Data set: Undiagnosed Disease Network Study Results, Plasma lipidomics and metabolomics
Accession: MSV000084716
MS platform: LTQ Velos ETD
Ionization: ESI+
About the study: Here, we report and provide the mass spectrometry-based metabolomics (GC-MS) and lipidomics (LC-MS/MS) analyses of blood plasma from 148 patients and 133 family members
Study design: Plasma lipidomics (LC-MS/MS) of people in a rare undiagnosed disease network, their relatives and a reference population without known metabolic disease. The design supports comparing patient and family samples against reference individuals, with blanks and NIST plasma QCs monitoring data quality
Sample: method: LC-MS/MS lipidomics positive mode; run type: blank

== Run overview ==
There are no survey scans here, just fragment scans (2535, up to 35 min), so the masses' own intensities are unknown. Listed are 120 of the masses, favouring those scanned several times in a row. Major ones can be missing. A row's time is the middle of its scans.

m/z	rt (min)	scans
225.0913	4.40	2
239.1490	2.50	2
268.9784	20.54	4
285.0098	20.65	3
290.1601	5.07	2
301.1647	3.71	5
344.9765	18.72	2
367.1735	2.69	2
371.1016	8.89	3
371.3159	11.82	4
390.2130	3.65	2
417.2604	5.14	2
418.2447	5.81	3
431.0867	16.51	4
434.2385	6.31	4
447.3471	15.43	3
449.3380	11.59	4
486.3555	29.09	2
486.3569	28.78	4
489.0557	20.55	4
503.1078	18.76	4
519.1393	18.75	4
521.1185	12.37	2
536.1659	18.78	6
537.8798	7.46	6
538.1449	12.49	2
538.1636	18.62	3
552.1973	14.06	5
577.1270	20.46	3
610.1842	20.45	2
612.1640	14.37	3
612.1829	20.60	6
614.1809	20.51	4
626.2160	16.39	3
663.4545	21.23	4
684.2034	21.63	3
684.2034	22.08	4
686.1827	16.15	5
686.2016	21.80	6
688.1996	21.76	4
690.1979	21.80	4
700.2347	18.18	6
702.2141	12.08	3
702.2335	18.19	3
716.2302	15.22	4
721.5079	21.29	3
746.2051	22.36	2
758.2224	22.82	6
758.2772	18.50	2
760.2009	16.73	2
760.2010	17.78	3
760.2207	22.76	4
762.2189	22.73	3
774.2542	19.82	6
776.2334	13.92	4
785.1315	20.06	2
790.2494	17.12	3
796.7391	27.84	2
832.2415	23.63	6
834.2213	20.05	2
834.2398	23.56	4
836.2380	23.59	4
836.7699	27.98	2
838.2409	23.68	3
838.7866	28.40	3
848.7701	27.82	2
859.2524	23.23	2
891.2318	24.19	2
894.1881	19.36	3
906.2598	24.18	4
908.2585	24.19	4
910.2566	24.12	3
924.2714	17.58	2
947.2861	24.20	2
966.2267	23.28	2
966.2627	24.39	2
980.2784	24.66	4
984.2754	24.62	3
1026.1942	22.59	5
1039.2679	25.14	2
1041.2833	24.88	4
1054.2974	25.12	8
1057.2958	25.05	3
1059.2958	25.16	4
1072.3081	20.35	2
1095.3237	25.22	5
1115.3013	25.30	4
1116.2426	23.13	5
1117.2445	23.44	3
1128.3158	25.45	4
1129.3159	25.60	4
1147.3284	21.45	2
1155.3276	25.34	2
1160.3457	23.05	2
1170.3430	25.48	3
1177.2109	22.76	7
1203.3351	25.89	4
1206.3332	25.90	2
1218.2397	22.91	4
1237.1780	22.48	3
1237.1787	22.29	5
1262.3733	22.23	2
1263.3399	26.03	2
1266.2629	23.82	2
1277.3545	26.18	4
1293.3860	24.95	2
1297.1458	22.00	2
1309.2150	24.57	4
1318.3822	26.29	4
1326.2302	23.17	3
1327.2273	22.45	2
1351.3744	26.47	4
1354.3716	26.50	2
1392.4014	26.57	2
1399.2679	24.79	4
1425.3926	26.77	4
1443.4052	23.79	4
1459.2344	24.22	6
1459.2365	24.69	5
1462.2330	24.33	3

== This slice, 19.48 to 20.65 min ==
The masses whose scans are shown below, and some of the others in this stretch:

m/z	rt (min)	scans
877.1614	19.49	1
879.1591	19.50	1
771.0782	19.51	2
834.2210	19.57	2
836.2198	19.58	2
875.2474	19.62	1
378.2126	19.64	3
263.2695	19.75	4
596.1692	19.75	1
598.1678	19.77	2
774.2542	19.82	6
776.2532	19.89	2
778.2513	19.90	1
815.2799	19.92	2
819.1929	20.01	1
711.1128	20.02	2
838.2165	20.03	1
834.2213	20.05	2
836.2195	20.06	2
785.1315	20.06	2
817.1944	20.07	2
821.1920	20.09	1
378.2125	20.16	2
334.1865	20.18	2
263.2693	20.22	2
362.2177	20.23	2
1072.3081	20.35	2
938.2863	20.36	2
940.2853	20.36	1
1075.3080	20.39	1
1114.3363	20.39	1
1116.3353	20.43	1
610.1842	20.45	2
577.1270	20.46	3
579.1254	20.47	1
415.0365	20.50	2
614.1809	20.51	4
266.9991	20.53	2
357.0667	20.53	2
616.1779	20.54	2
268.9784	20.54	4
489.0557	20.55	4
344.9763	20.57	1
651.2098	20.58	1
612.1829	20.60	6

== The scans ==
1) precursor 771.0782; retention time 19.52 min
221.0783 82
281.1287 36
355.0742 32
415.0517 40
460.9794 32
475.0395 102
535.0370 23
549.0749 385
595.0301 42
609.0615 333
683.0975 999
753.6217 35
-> Reads as siloxane background ion. This scan alone may not settle the call.

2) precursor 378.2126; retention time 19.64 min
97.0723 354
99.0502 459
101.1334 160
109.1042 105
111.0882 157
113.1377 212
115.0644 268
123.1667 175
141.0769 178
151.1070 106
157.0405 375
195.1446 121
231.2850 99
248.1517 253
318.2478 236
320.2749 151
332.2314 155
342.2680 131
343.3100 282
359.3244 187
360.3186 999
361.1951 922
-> Best ion formula, uncertain: C17H32NO8+. This scan alone may not settle the call.

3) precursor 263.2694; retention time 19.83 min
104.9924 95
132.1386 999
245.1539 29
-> Best ion formula, uncertain: C14H35N2O2+.
Fragment ions: m/z 132.1386 C7H18NO+

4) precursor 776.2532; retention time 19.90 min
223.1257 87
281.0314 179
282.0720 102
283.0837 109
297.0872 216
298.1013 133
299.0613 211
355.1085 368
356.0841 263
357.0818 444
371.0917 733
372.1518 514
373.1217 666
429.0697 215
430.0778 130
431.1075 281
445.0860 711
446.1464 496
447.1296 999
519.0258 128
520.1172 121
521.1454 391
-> Reads as siloxane background ion. This scan alone may not settle the call.

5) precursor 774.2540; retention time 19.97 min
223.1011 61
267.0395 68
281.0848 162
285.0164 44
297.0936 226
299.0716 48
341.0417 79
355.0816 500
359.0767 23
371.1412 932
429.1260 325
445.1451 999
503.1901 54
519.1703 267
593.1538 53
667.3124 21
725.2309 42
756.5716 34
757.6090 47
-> Reads as siloxane background ion. This scan alone may not settle the call.

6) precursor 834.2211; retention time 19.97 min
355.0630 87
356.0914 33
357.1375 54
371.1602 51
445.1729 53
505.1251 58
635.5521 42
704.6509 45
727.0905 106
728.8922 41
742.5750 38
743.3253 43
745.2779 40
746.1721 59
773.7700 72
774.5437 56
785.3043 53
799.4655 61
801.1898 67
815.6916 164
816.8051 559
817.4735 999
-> Reads as siloxane background ion. This scan alone may not settle the call.

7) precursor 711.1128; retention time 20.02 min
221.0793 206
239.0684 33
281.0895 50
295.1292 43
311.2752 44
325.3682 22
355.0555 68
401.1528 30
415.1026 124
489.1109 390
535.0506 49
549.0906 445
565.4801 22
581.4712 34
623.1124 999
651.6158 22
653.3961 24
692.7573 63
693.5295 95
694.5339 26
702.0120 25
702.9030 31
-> Reads as siloxane background ion. This scan alone may not settle the call.

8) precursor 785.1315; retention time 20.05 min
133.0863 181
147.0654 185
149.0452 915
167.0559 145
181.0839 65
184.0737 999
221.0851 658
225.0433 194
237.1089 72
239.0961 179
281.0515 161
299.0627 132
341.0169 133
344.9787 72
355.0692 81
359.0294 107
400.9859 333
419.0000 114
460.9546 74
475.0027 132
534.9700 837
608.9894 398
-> By mass alone: 147.0654 C6H11O4+, 133.0863 C6H13O3+. Commonly read as 133.0863 (polyethylene glycol unit), though other structures fit. Formula: undetermined. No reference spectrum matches.

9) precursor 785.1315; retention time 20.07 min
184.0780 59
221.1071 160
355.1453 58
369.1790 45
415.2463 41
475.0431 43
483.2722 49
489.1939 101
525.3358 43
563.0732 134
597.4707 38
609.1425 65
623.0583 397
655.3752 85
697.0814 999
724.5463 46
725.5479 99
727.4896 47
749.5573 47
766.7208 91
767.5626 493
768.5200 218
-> Reads as siloxane background ion. This scan alone may not settle the call.

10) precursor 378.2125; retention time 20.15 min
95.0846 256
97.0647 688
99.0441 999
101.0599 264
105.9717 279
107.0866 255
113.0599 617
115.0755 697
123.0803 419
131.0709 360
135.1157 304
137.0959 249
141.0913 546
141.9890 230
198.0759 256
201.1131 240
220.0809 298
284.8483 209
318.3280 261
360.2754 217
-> Best ion formula, uncertain: C17H32NO8+. This scan alone may not settle the call.
Fragment ions: m/z 220.0809 C8H14NO6+; m/z 201.1131 C10H17O4+; m/z 198.0759 C9H12NO4+; m/z 141.0913 C8H13O2+; m/z 137.0959 C9H13O+; m/z 131.0709 C6H11O3+; m/z 123.0803 C8H11O+; m/z 115.0755 C6H11O2+; m/z 113.0599 C6H9O2+; m/z 107.0866 C8H11+; m/z 101.0599 C5H9O2+; m/z 99.0441 C5H7O2+; m/z 97.0647 C6H9O+; m/z 95.0846 C7H11+

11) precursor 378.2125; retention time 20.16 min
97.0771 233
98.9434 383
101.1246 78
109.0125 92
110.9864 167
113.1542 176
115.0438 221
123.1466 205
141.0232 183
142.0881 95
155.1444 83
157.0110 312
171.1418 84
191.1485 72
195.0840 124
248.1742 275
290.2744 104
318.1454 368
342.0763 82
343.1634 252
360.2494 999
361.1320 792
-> Best ion formula, uncertain: C17H32NO8+. This scan alone may not settle the call.

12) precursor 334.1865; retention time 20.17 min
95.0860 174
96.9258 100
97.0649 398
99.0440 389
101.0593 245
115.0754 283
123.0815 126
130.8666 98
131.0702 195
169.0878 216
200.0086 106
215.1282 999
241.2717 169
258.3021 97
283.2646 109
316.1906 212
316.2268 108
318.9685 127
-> Ranked ion formulas (unconfirmed): C15H28NO7+, score 0.55. Assuming C15H28NO7+: peaks explained: 215.1282 C11H19O4+, 131.0702 C6H11O3+, 123.0815 C8H11O+, 115.0754 C6H11O2+, 101.0593 C5H9O2+, 99.0440 C5H7O2+, 97.0649 C6H9O+, 95.0860 C7H11+. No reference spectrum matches.

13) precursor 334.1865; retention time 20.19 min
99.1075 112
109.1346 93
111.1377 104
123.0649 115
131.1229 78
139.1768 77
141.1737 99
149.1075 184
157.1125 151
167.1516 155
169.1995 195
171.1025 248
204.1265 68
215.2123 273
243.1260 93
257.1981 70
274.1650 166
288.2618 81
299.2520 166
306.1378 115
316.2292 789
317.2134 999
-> Neutral losses: C2H4O2 to 274.1650. By mass alone: 149.1075 C9H13N2+. Formula: undetermined. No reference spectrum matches.

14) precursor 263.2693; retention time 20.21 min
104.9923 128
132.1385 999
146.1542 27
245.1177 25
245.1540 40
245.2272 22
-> Best ion formula, uncertain: C14H35N2O2+.
Fragment ions: m/z 132.1385 C7H18NO+

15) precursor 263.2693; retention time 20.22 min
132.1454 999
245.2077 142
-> Best ion formula, uncertain: C14H35N2O2+. This scan alone may not settle the call. Some main peaks are unassigned, so the spectrum may be mixed.

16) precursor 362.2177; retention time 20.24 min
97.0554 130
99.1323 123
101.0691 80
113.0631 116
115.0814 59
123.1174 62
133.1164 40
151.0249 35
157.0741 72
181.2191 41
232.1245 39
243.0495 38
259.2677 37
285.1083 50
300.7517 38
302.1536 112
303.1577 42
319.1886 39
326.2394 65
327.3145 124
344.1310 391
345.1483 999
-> Ion formula C17H32NO7+; adduct and structure open. This scan alone may not settle the call.

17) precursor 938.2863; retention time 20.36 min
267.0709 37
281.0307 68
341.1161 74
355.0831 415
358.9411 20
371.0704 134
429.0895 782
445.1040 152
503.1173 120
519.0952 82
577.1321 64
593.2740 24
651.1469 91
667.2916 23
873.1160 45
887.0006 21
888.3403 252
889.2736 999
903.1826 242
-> Reads as siloxane background ion. This scan alone may not settle the call.

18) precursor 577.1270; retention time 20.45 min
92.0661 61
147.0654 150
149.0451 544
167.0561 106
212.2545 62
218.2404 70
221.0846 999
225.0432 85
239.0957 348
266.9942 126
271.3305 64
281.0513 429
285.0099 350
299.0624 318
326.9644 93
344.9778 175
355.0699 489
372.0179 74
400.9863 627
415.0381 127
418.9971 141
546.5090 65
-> By mass alone: 147.0654 C6H11O4+. Formula: undetermined. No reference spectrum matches.

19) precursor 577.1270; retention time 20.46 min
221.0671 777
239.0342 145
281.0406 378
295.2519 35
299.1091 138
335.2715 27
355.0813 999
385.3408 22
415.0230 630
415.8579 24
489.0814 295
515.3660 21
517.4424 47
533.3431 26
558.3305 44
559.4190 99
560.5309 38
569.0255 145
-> Reads as siloxane background ion. This scan alone may not settle the call.

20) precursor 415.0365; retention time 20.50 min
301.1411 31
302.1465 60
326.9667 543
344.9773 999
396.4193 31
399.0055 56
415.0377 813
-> Reads as inorganic or metal-containing ion.

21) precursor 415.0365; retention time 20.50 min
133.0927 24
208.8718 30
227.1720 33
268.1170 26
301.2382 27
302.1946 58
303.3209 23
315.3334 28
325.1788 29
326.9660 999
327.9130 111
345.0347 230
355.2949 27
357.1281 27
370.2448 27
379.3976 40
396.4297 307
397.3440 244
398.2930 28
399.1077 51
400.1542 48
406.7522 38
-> Reads as inorganic or metal-containing ion. This scan alone may not settle the call.

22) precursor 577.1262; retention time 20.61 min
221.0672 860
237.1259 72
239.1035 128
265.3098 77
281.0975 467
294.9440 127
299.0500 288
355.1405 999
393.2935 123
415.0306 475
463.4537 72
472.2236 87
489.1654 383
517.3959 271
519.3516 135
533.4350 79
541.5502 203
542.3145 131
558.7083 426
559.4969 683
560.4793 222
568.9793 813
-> Reads as siloxane background ion. This scan alone may not settle the call.

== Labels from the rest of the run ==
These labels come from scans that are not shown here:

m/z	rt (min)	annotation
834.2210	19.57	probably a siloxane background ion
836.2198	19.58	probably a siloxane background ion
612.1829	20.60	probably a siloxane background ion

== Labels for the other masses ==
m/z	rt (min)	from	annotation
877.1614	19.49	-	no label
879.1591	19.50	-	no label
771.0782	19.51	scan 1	probably a siloxane background ion
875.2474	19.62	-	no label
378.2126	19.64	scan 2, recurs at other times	tentatively C17H32NO8+ (perhaps background, or a peak's tail)
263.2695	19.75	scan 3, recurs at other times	tentatively C14H35N2O2+ (perhaps background, or a peak's tail)
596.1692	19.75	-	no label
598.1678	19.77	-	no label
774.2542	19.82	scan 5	probably a siloxane background ion
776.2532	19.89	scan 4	probably a siloxane background ion
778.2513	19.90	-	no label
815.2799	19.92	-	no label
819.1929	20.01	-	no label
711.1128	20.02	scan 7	probably a siloxane background ion
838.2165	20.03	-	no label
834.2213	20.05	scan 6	probably a siloxane background ion
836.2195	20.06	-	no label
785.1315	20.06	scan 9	probably a siloxane background ion
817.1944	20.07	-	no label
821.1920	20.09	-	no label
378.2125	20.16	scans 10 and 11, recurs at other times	tentatively C17H32NO8+ (perhaps background, or a peak's tail)
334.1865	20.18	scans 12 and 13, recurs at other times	no label (perhaps background, or a peak's tail)
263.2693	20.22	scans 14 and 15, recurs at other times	tentatively C14H35N2O2+ (perhaps background, or a peak's tail)
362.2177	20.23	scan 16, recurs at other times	probably C17H32NO7+ (perhaps background, or a peak's tail)
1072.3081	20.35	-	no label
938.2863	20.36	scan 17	probably a siloxane background ion
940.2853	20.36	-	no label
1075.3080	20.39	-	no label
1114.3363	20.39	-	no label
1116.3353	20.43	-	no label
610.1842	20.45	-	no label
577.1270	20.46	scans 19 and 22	probably a siloxane background ion
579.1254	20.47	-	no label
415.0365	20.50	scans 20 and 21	probably an inorganic or metal-containing ion
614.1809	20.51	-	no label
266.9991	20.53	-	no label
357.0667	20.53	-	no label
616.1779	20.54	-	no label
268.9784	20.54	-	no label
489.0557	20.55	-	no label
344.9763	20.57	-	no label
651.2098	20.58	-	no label